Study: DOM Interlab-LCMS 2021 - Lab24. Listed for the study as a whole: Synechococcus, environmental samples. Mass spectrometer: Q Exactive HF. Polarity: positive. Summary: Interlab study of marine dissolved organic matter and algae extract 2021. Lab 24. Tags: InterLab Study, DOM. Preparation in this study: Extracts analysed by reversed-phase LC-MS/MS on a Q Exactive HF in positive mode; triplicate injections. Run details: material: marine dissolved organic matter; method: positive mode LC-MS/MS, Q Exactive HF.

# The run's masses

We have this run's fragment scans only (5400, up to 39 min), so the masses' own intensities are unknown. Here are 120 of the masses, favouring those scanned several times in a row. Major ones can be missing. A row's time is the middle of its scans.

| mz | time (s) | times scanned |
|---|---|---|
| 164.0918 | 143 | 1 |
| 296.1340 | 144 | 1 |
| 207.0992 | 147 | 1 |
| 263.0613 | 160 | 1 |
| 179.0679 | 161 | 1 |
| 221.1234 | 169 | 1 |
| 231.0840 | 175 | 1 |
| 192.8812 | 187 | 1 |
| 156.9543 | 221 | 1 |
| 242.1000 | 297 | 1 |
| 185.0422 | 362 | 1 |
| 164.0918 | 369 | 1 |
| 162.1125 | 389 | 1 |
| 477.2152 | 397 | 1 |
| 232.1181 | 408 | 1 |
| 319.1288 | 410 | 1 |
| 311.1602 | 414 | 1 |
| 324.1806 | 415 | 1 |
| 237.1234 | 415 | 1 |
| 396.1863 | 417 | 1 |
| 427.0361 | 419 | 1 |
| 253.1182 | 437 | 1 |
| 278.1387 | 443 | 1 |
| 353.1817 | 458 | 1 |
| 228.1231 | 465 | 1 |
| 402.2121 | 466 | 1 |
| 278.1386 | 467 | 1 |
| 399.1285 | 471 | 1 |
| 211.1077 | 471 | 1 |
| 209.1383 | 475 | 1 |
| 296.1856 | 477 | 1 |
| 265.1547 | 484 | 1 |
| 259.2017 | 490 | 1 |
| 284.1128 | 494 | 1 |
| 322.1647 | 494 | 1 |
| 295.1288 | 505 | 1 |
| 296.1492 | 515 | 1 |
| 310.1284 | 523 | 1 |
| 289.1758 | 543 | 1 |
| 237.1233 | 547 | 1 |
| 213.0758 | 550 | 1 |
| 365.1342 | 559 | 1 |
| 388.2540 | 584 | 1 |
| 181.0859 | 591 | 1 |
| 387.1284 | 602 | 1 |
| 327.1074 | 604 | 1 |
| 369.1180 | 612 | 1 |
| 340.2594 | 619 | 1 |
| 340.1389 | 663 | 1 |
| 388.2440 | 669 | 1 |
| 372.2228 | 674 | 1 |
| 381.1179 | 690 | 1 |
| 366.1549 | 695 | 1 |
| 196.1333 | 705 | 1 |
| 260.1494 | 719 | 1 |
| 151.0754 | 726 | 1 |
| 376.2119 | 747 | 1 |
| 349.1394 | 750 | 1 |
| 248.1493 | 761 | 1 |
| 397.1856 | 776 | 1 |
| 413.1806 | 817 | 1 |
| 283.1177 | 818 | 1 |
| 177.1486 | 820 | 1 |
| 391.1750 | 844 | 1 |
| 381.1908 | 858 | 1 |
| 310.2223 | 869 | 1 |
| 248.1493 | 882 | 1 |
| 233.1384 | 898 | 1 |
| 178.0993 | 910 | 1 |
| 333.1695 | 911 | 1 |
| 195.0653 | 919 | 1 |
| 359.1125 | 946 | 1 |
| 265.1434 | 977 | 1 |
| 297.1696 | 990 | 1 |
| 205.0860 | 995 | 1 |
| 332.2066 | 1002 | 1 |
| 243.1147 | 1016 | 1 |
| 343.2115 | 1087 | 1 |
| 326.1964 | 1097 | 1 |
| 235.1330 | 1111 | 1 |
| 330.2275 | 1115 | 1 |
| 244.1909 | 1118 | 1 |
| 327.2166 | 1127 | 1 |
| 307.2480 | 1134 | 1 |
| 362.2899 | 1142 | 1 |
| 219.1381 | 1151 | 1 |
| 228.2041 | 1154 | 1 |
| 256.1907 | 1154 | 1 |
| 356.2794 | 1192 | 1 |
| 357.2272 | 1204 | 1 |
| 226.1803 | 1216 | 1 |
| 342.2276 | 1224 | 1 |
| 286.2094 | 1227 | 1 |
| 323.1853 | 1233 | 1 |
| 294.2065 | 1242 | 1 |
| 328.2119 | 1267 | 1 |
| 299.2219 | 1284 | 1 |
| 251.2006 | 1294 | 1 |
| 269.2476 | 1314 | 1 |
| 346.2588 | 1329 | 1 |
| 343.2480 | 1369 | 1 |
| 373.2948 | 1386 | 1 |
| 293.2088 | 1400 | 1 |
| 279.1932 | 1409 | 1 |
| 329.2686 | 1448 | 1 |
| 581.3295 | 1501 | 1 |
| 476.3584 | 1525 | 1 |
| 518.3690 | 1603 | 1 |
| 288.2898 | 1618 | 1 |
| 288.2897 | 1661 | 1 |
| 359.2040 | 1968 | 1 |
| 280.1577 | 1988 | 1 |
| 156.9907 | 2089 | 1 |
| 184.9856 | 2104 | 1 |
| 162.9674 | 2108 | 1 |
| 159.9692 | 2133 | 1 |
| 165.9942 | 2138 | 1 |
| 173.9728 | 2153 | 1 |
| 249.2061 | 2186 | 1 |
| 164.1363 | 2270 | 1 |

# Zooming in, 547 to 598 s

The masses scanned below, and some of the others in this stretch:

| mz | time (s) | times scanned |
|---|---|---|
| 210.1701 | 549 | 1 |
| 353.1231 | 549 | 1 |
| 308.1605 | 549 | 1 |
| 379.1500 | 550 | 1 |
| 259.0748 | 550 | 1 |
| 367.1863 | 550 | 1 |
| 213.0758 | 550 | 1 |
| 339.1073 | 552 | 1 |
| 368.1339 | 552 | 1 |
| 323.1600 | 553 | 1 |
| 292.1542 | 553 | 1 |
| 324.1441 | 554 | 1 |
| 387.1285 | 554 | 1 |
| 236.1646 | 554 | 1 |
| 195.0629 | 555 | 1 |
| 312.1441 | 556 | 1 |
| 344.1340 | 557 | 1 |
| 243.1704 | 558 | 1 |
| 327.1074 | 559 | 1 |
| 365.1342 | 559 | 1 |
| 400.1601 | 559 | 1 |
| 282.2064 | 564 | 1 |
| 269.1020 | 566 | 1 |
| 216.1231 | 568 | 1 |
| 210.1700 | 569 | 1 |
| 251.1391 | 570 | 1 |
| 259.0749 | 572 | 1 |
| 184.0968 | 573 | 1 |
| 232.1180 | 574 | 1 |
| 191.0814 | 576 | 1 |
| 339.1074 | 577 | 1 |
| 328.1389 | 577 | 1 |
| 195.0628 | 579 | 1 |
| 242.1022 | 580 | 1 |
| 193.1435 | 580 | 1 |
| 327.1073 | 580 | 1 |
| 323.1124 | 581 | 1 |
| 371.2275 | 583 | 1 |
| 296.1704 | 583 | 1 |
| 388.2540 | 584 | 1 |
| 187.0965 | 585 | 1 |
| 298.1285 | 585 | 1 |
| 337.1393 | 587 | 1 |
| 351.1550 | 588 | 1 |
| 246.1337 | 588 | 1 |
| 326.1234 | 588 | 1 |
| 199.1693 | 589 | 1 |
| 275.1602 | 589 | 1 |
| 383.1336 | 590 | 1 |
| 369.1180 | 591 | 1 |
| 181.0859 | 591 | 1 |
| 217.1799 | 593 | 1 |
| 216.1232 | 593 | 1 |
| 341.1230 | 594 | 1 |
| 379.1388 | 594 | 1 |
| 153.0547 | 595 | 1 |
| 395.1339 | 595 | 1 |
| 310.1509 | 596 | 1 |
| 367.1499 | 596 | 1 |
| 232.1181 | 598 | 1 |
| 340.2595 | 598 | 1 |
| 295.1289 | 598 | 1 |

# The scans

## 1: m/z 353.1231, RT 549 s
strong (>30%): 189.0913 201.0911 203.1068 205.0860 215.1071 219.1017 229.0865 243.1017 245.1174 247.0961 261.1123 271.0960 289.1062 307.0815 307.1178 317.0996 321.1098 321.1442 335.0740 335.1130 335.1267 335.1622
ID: C17H21O8+; most likely C17H20O8 as [M+H]+. No structure assigned. Confidence 0.91.
Peaks:
335.1130 = C17H19O7+ (H2O lost)
307.1178 = C16H19O6+ (CH2O2 lost)
307.0815 = C15H15O7+ (C2H6O lost)
271.0960 = C16H15O4+
261.1123 = C15H17O4+ (C2H4O4 lost)
247.0961 = C14H15O4+
245.1174 = C15H17O3+
243.1017 = C15H15O3+
229.0865 = C14H13O3+
219.1017 = C13H15O3+
215.1071 = C14H15O2+
205.0860 = C12H13O3+
203.1068 = C13H15O2+
201.0911 = C13H13O2+
189.0913 = C12H13O2+

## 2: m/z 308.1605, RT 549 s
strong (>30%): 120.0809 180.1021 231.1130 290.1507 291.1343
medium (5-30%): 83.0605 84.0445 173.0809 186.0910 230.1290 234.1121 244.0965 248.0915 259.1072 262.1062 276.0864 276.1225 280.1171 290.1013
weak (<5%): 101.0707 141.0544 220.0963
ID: C15H22N3O4+; most likely C15H21N3O4 as [M+H]+. No structure assigned. Confidence 0.96. Likely class: Carboxylic acids and derivatives.
Peaks:
291.1343 = C15H19N2O4+ (NH3 lost)
290.1507 = C15H20N3O3+ (H2O lost)
259.1072 = C14H15N2O3+
248.0915 = C13H14NO4+ (C2H8N2 lost)
244.0965 = C14H14NO3+
234.1121 = C13H16NO3+ (C2H6N2O lost)
231.1130 = C13H15N2O2+ (C2H7NO2 lost)
230.1290 = C13H16N3O+ (C2H6O3 lost)
220.0963 = C12H14NO3+ (C3H8N2O lost)
186.0910 = C12H12NO+
180.1021 = C10H14NO2+
173.0809 = C8H13O4+
141.0544 = C7H9O3+
120.0809 = C8H10N+
101.0707 = C4H9N2O+
84.0445 = C4H6NO+
83.0605 = C4H7N2+
Structure candidates for C15H21N3O4 [M+H]+, most likely first:
COC(=O)C(Cc1ccccc1)NC(=O)C(N)CCC(N)=O (in silico): 0.16
something else: 0.84

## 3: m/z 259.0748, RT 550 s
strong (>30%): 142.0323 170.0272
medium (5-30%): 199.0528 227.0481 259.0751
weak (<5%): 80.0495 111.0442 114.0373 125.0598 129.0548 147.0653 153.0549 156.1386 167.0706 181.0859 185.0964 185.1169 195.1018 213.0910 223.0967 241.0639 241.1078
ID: C10H15N2O4S+; most likely C10H14N2O4S as [M+H]+. No structure assigned. Confidence 0.94. Likely class: Carboxylic acids and derivatives.
Peaks:
259.0751 = precursor
227.0481 = C9H11N2O3S+ (CH4O lost)
199.0528 = C8H11N2O2S+ (C2H4O2 lost)
170.0272 = C7H8NO2S+ (C3H7NO2 lost)
142.0323 = C6H8NOS+
129.0548 = C6H9O3+
114.0373 = C5H8NS+
111.0442 = C6H7O2+

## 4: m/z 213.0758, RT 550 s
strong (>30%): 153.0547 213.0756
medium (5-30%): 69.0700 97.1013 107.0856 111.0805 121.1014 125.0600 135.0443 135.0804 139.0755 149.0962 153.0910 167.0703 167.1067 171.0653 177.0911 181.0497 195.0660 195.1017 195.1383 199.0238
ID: Composition C10H13O5+; not identified further. Confidence 1.00.
Peaks:
213.0756 = precursor
195.0660 = C10H11O4+ (H2O lost)
181.0497 = C9H9O4+ (CH4O lost)
171.0653 = C8H11O4+ (C2H2O lost)
167.0703 = C9H11O3+ (CH2O2 lost)
153.0547 = C8H9O3+ (C2H4O2 lost)
139.0755 = C8H11O2+ (C2H2O3 lost)
135.0804 = C9H11O+ (CH2O4 lost)
135.0443 = C8H7O2+ (C2H6O3 lost)
125.0600 = C7H9O2+ (C3H4O3 lost)
111.0805 = C7H11O+
107.0856 = C8H11+
97.1013 = C7H13+
69.0700 = C5H9+

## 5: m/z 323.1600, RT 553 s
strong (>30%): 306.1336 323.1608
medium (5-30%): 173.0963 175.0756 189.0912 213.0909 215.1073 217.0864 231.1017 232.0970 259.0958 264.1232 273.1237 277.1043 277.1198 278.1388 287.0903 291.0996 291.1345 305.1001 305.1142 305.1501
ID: Composition C16H23N2O5+; not identified further. Confidence 0.91.
Peaks:
323.1608 = precursor
306.1336 = C16H20NO5+ (NH3 lost)
305.1501 = C16H21N2O4+ (H2O lost)
291.1345 = C15H19N2O4+ (CH4O lost)
278.1388 = C15H20NO4+ (CH3NO lost)
273.1237 = C15H17N2O3+
264.1232 = C14H18NO4+ (C2H5NO lost)
259.0958 = C15H15O4+
232.0970 = C13H14NO3+ (C3H9NO2 lost)
231.1017 = C14H15O3+ (C2H8N2O2 lost)
217.0864 = C13H13O3+
215.1073 = C14H15O2+
213.0909 = C14H13O2+
189.0912 = C12H13O2+
175.0756 = C11H11O2+
173.0963 = C12H13O+

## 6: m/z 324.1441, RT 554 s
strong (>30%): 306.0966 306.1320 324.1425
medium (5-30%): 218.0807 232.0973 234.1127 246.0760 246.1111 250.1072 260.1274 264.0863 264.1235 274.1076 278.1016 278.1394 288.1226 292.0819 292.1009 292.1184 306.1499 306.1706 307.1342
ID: C16H22NO6+; most likely C16H21NO6 as [M+H]+. No structure assigned.

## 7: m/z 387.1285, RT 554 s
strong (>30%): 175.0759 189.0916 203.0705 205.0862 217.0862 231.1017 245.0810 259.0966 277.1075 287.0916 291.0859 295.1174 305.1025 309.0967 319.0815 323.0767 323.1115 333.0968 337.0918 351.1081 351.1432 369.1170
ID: C17H23O10+; most likely C17H22O10 as [M+H]+. No structure assigned. Confidence 0.90.
Peaks:
351.1081 = C17H19O8+ (2 H2O lost)
337.0918 = C16H17O8+
333.0968 = C17H17O7+ (3 H2O lost)
323.0767 = C15H15O8+
319.0815 = C16H15O7+
309.0967 = C15H17O7+ (C2H6O3 lost)
305.1025 = C16H17O6+
295.1174 = C15H19O6+ (C2H4O4 lost)
291.0859 = C15H15O6+
287.0916 = C16H15O5+
277.1075 = C15H17O5+
259.0966 = C15H15O4+
245.0810 = C14H13O4+
231.1017 = C14H15O3+
217.0862 = C13H13O3+
205.0862 = C12H13O3+
203.0705 = C12H11O3+
189.0916 = C12H13O2+
175.0759 = C11H11O2+

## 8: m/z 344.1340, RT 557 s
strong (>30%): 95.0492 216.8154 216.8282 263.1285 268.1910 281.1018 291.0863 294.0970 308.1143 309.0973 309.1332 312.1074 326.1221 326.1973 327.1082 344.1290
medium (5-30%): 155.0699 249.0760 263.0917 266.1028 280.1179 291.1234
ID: Composition C15H22NO8+; not identified further. Confidence 0.95.
Peaks:
327.1082 = C15H19O8+ (NH3 lost)
312.1074 = C14H18NO7+ (CH4O lost)
309.0973 = C15H17O7+ (H2O + NH3 lost)
294.0970 = C14H16NO6+
291.0863 = C15H15O6+ (2 H2O + NH3 lost)
281.1018 = C14H17O6+ (CH5NO2 lost)
280.1179 = C14H18NO5+ (CH2O2 + H2O lost)
266.1028 = C13H16NO5+ (C2H6O3 lost)
263.0917 = C14H15O5+
249.0760 = C13H13O5+
155.0699 = C8H11O3+
95.0492 = C6H7O+

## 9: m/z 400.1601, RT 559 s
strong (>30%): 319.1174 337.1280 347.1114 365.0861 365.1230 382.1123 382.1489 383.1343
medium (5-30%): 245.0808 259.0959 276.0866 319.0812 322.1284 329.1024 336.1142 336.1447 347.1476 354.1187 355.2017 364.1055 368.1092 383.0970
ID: Ion formula probably C18H26NO9+. Confidence 0.81.
Peaks:
383.1343 = C18H23O9+ (NH3 lost)
382.1489 = C18H24NO8+ (H2O lost)
365.1230 = C18H21O8+ (H2O + NH3 lost)
354.1187 = C16H20NO8+ (C2H6O lost)
337.1280 = C17H21O7+ (CH5NO2 lost)
336.1447 = C17H22NO6+ (CH2O2 + H2O lost)
329.1024 = C18H17O6+
322.1284 = C16H20NO6+ (C2H6O3 lost)
319.1174 = C17H19O6+
319.0812 = C16H15O7+
259.0959 = C15H15O4+

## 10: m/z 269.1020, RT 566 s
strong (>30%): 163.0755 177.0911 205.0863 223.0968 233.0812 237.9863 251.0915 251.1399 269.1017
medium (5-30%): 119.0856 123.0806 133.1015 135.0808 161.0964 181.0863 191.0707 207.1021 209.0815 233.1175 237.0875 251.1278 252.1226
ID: C13H17O6+; most likely C13H16O6 as [M+H]+. No structure assigned. Confidence 0.83.
Peaks:
269.1017 = precursor
251.0915 = C13H15O5+ (H2O lost)
233.0812 = C13H13O4+ (2 H2O lost)
223.0968 = C12H15O4+ (CH2O2 lost)
209.0815 = C11H13O4+ (C2H4O2 lost)
207.1021 = C12H15O3+ (CH2O3 lost)
205.0863 = C12H13O3+ (CH2O2 + H2O lost)
191.0707 = C11H11O3+ (C2H6O3 lost)
181.0863 = C10H13O3+ (C3H4O3 lost)
177.0911 = C11H13O2+ (C2H4O4 lost)
163.0755 = C10H11O2+
161.0964 = C11H13O+
135.0808 = C9H11O+
133.1015 = C10H13+
123.0806 = C8H11O+
119.0856 = C9H11+

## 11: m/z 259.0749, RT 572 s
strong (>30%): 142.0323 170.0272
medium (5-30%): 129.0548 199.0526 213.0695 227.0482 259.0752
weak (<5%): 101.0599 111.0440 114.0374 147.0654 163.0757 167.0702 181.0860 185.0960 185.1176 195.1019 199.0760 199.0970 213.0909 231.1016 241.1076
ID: C10H15N2O4S+; most likely C10H14N2O4S as [M+H]+. No structure assigned. Confidence 0.92. Likely class: Carboxylic acids and derivatives.
Peaks:
259.0752 = precursor
227.0482 = C9H11N2O3S+ (CH4O lost)
213.0695 = C9H13N2O2S+ (CH2O2 lost)
170.0272 = C7H8NO2S+ (C3H7NO2 lost)
163.0757 = C10H11O2+ (H4N2O2S lost)
147.0654 = C6H11O4+
142.0323 = C6H8NOS+
129.0548 = C6H9O3+
111.0440 = C6H7O2+
101.0599 = C5H9O2+

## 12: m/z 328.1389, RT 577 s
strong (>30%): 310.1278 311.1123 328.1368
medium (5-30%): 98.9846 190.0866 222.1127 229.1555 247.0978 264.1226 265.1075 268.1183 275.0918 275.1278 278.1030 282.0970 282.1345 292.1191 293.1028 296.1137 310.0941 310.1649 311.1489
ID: Precursor loses NH3 to 311.1123, H2O to 310.1278, CH4O to 296.1137, H2O + NH3 to 293.1028. Candidate ion formulas, none certain: C15H22NO7+ 0.94. The first would be C15H21NO7 as [M+H]+. Under C15H22NO7+: assigned product ions: 311.1123 C15H19O7+, 310.1278 C15H20NO6+, 296.1137 C14H18NO6+, 293.1028 C15H17O6+, 292.1191 C15H18NO5+, 282.1345 C14H20NO5+, 282.0970 C13H16NO6+, 278.1030 C14H16NO5+, 275.0918 C15H15O5+, 268.1183 C13H18NO5+, 265.1075 C14H17O5+, 264.1226 C14H18NO4+, 222.1127 C12H16NO3+, 190.0866 C11H12NO2+. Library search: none.

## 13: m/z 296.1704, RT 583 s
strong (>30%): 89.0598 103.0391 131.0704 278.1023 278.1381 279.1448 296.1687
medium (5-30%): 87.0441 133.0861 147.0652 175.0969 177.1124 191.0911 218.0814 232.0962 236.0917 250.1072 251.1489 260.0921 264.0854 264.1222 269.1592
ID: [M+NH4]+ of C12H22O7; best candidate, uncertain: 1,4,7,10,13,16-hexaoxacyclooctadecan-2-one, O=C1COCCOCCOCCOCCOCCO1. Confidence 0.62.
Peaks:
296.1687 = precursor
279.1448 = C12H23O7+ (NH3 lost)
269.1592 = C11H25O7+ (HCN lost)
251.1489 = C11H23O6+ (CH3NO lost)
191.0911 = C8H15O5+
177.1124 = C8H17O4+
175.0969 = C8H15O4+
147.0652 = C6H11O4+
133.0861 = C6H13O3+
131.0704 = C6H11O3+
103.0391 = C4H7O3+
89.0598 = C4H9O2+
87.0441 = C4H7O2+
Structure candidates for C12H22O7 [M+NH4]+, most likely first:
1,4,7,10,13,16-hexaoxacyclooctadecan-2-one, O=C1COCCOCCOCCOCCOCCO1: 0.62
something else: 0.38

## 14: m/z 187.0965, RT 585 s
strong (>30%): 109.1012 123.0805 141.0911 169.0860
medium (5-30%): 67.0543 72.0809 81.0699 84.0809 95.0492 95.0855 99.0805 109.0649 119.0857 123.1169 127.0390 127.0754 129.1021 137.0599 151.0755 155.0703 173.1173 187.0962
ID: Precursor loses H2O to 169.0860, CH2O2 to 141.0911, C2H4O2 to 127.0754, CH2O2 + H2O to 123.0805. Low-mass fragments fit 155.0703 C8H11O3+, 141.0911 C8H13O2+, 129.1021 C6H13N2O+, 127.0754 C7H11O2+, 127.0390 C6H7O3+, 123.0805 C8H11O+, 119.0857 C9H11+, 109.1012 C8H13+, 109.0649 C7H9O+, 99.0805 C6H11O+, 95.0855 C7H11+, 95.0492 C6H7O+, 84.0809 C5H10N+, 81.0699 C6H9+, 67.0543 C5H7+. No confident formula. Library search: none.

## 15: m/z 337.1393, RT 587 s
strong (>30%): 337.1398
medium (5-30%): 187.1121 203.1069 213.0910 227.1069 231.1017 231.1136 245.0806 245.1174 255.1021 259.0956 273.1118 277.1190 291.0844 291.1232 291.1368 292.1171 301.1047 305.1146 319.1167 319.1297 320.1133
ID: C16H21N2O6+; most likely C16H20N2O6 as [M+H]+. No structure assigned. A better scan would help confirm this. Confidence 0.72.
Peaks:
337.1398 = precursor
320.1133 = C16H18NO6+ (NH3 lost)
319.1297 = C16H19N2O5+ (H2O lost)
277.1190 = C14H17N2O4+ (C2H4O2 lost)
245.1174 = C15H17O3+ (CH4N2O3 lost)
245.0806 = C14H13O4+ (C2H8N2O2 lost)
231.1136 = C13H15N2O2+
231.1017 = C14H15O3+
227.1069 = C15H15O2+
213.0910 = C14H13O2+
203.1069 = C13H15O2+
187.1121 = C13H15O+

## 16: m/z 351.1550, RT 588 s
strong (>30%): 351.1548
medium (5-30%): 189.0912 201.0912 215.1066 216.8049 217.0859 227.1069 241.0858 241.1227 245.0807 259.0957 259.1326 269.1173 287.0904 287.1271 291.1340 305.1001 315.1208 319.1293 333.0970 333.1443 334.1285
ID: Ion formula probably C17H23N2O6+. This ion alone may not settle the call. Confidence 0.51.
Peaks:
351.1548 = precursor
334.1285 = C17H20NO6+ (NH3 lost)
333.1443 = C17H21N2O5+ (H2O lost)
319.1293 = C16H19N2O5+ (CH4O lost)
291.1340 = C15H19N2O4+ (C2H4O2 lost)
259.1326 = C16H19O3+ (CH4N2O3 lost)
259.0957 = C15H15O4+ (C2H8N2O2 lost)
245.0807 = C14H13O4+
241.1227 = C16H17O2+
241.0858 = C15H13O3+
227.1069 = C15H15O2+
217.0859 = C13H13O3+
215.1066 = C14H15O2+
201.0912 = C13H13O2+
189.0912 = C12H13O2+

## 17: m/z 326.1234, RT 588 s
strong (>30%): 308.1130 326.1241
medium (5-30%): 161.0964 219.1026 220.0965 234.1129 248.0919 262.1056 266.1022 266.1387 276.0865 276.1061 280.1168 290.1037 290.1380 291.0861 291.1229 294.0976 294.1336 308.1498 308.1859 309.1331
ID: C15H20NO7+; most likely C15H19NO7 as [M+H]+. No structure assigned. Confidence 0.88.
Peaks:
326.1241 = precursor
308.1130 = C15H18NO6+ (H2O lost)
294.0976 = C14H16NO6+ (CH4O lost)
291.0861 = C15H15O6+ (H2O + NH3 lost)
276.0865 = C14H14NO5+
266.1022 = C13H16NO5+ (C2H4O2 lost)
248.0919 = C13H14NO4+ (C2H6O3 lost)
234.1129 = C13H16NO3+ (C2H4O4 lost)
220.0965 = C12H14NO3+
219.1026 = C13H15O3+
161.0964 = C11H13O+

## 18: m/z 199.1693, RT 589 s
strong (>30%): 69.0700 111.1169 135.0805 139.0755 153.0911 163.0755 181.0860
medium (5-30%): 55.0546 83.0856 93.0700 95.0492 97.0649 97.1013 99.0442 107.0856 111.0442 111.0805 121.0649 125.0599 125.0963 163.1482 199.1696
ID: C12H23O2+; most likely C12H22O2 as [M+H]+. No structure assigned.

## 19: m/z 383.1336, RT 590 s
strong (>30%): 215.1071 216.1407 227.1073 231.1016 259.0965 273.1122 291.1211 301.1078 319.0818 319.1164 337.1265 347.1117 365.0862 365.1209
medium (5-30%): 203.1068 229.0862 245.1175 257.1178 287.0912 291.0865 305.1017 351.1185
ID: C18H23O9+; most likely C18H22O9 as [M+H]+. No structure assigned. Confidence 0.95.
Peaks:
319.0818 = C16H15O7+
305.1017 = C16H17O6+ (C2H6O3 lost)
301.1078 = C17H17O5+
291.0865 = C15H15O6+ (C3H8O3 lost)
287.0912 = C16H15O5+
273.1122 = C16H17O4+
259.0965 = C15H15O4+
257.1178 = C16H17O3+
245.1175 = C15H17O3+
231.1016 = C14H15O3+
229.0862 = C14H13O3+
227.1073 = C15H15O2+
215.1071 = C14H15O2+
203.1068 = C13H15O2+

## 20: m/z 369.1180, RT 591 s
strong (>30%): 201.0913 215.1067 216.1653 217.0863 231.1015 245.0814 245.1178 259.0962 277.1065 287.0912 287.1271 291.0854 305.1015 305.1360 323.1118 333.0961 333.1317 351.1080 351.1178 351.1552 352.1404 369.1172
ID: C17H21O9+; most likely C17H20O9 as [M+H]+. No structure assigned. Confidence 0.77.
Peaks:
369.1172 = precursor
351.1080 = C17H19O8+ (H2O lost)
305.1015 = C16H17O6+ (CH2O2 + H2O lost)
287.0912 = C16H15O5+
277.1065 = C15H17O5+ (C2H4O4 lost)
259.0962 = C15H15O4+
245.1178 = C15H17O3+
245.0814 = C14H13O4+
231.1015 = C14H15O3+
217.0863 = C13H13O3+
215.1067 = C14H15O2+
201.0913 = C13H13O2+

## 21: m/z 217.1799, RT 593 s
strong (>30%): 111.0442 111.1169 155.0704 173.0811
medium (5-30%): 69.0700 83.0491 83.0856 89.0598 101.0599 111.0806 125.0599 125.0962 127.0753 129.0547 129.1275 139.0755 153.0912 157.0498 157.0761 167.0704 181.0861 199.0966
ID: C12H25O3+; most likely C12H24O3 as [M+H]+. No structure assigned.

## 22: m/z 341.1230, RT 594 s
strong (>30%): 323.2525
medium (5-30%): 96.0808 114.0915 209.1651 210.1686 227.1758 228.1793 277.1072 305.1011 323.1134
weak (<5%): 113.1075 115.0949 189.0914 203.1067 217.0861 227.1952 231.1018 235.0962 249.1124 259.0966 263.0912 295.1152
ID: Composition C16H21O8+; not identified further. A better scan would help confirm this. Some main peaks are unassigned, so the spectrum may be mixed.

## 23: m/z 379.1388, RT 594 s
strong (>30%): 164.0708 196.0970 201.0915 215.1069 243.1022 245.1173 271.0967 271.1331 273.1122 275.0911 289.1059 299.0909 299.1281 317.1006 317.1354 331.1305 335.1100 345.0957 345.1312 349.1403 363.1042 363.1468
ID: C19H23O8+; most likely C19H22O8 as [M+H]+. No structure assigned. A better scan would help confirm this. Confidence 0.80.
Peaks:
299.1281 = C18H19O4+ (CH4O4 lost)
299.0909 = C17H15O5+
275.0911 = C15H15O5+
273.1122 = C16H17O4+
271.1331 = C17H19O3+
271.0967 = C16H15O4+
245.1173 = C15H17O3+
243.1022 = C15H15O3+
215.1069 = C14H15O2+
201.0915 = C13H13O2+

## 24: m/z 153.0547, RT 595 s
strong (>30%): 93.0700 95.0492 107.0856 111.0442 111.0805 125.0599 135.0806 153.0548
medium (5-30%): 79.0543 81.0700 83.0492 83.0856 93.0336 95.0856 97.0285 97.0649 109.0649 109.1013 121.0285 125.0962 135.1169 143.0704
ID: Composition C8H9O3+; not identified further. Confidence 1.00.
Peaks:
153.0548 = precursor
125.0599 = C7H9O2+ (CO lost)
121.0285 = C7H5O2+ (CH4O lost)
111.0442 = C6H7O2+ (C2H2O lost)
109.0649 = C7H9O+ (CO2 lost)
97.0649 = C6H9O+ (C2O2 lost)
97.0285 = C5H5O2+ (C3H4O lost)
95.0492 = C6H7O+ (C2H2O2 lost)
93.0336 = C6H5O+ (C2H4O2 lost)
83.0492 = C5H7O+ (C3H2O2 lost)
81.0700 = C6H9+ (C2O3 lost)
79.0543 = C6H7+ (C2H2O3 lost)

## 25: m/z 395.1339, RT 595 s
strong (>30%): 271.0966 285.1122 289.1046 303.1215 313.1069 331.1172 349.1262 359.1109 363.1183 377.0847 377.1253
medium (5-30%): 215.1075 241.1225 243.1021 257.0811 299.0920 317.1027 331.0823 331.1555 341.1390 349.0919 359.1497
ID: Precursor loses C2H6O to 349.0919, CH2O2 + H2O to 331.1172. No confident formula. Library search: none.

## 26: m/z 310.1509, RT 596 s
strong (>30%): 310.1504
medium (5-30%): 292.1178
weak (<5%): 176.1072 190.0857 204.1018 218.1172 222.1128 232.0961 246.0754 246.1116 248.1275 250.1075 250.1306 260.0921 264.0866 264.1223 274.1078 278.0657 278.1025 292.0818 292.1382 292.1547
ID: Precursor loses C2H4O2 to 250.1306. No confident formula. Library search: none.

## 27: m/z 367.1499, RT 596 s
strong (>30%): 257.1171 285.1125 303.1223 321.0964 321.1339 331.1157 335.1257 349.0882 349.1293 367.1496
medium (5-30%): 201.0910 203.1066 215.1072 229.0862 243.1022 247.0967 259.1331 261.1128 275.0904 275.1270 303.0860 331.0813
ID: Ion formula probably C17H23N2O7+. This ion alone may not settle the call. Confidence 0.65.
Peaks:
367.1496 = precursor
321.0964 = C16H17O7+ (CH6N2 lost)
303.0860 = C16H15O6+
261.1128 = C15H17O4+
259.1331 = C16H19O3+
257.1171 = C16H17O3+
247.0967 = C14H15O4+
243.1022 = C15H15O3+
229.0862 = C14H13O3+
215.1072 = C14H15O2+
203.1066 = C13H15O2+
201.0910 = C13H13O2+

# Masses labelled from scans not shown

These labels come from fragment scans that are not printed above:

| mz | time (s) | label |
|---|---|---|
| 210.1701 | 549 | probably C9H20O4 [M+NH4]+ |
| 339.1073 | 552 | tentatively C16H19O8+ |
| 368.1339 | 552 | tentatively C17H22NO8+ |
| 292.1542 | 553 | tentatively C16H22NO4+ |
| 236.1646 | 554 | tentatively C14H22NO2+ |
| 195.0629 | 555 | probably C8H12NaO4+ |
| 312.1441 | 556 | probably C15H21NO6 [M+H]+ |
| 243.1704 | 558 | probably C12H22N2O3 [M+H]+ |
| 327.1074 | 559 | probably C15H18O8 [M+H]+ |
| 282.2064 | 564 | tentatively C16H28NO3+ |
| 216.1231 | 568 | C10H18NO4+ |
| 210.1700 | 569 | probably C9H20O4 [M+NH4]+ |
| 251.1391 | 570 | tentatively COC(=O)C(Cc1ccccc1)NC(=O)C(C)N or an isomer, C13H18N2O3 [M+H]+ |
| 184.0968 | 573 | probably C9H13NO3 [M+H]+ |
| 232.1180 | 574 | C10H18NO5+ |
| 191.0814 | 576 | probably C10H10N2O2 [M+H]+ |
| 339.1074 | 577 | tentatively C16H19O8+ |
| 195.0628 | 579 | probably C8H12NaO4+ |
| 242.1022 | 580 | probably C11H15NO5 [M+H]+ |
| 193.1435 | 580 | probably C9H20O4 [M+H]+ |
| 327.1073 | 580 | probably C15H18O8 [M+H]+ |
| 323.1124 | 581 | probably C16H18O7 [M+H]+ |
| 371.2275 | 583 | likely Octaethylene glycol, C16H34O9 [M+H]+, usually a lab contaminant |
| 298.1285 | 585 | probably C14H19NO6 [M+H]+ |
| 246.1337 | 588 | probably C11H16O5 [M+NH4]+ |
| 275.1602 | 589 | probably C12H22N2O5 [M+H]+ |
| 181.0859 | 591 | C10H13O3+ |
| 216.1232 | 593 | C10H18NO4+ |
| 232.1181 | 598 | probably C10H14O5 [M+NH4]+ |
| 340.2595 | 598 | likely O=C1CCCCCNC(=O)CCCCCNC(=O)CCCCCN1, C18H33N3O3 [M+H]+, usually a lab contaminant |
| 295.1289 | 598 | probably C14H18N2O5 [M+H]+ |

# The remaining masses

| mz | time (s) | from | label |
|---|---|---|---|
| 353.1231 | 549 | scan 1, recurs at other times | probably C17H20O8 [M+H]+ (perhaps background, or a peak's tail) |
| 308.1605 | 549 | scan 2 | probably C15H21N3O4 [M+H]+ |
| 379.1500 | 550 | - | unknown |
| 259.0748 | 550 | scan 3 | probably C10H14N2O4S [M+H]+ |
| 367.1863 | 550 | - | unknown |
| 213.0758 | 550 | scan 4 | C10H13O5+ |
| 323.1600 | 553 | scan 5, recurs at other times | C16H23N2O5+ (perhaps background, or a peak's tail) |
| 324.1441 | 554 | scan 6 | probably C16H21NO6 [M+H]+ |
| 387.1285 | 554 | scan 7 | probably C17H22O10 [M+H]+ |
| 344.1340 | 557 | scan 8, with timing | probably [M+NH4]+ of the molecule that gives 327.1074 (C15H18O8) |
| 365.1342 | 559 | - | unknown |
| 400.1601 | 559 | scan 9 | tentatively C18H26NO9+ |
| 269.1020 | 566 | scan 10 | probably C13H16O6 [M+H]+ |
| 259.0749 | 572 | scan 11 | probably C10H14N2O4S [M+H]+ |
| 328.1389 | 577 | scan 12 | unknown |
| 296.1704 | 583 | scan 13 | tentatively 1,4,7,10,13,16-hexaoxacyclooctadecan-2-one, C12H22O7 [M+NH4]+, usually a lab contaminant |
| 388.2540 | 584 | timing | probably [M+NH4]+ of the molecule that gives 371.2275 (likely Octaethylene glycol), usually a lab contaminant |
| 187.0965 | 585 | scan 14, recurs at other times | unknown (perhaps background, or a peak's tail) |
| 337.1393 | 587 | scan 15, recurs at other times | probably C16H20N2O6 [M+H]+ (perhaps background, or a peak's tail) |
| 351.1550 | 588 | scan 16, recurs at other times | tentatively C17H23N2O6+ (perhaps background, or a peak's tail) |
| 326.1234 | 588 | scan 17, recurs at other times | probably C15H19NO7 [M+H]+ (perhaps background, or a peak's tail) |
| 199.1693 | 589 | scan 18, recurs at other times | probably C12H22O2 [M+H]+ (perhaps background, or a peak's tail) |
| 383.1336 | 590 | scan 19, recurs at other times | probably C18H22O9 [M+H]+ (perhaps background, or a peak's tail) |
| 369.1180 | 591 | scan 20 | probably C17H20O9 [M+H]+ |
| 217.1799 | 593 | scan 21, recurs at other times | probably C12H24O3 [M+H]+ (perhaps background, or a peak's tail) |
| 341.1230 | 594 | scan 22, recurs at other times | probably C16H21O8+ (the spectrum may be mixed) (perhaps background, or a peak's tail) |
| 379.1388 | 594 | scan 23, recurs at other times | probably C19H22O8 [M+H]+ (perhaps background, or a peak's tail) |
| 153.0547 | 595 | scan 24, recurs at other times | C8H9O3+ (perhaps background, or a peak's tail) |
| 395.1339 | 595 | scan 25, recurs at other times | unknown (perhaps background, or a peak's tail) |
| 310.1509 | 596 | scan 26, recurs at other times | unknown (perhaps background, or a peak's tail) |
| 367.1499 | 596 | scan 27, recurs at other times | tentatively C17H23N2O7+ (perhaps background, or a peak's tail) |

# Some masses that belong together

- At 559 s, 2 masses probably come from one molecule, C15H18O8: 327.1074 [M+H]+ and 344.1340 [M+NH4]+.
- At 583 s, 2 masses probably come from one molecule, likely Octaethylene glycol (C16H34O9), usually a lab contaminant: 371.2275 [M+H]+ and 388.2540 [M+NH4]+.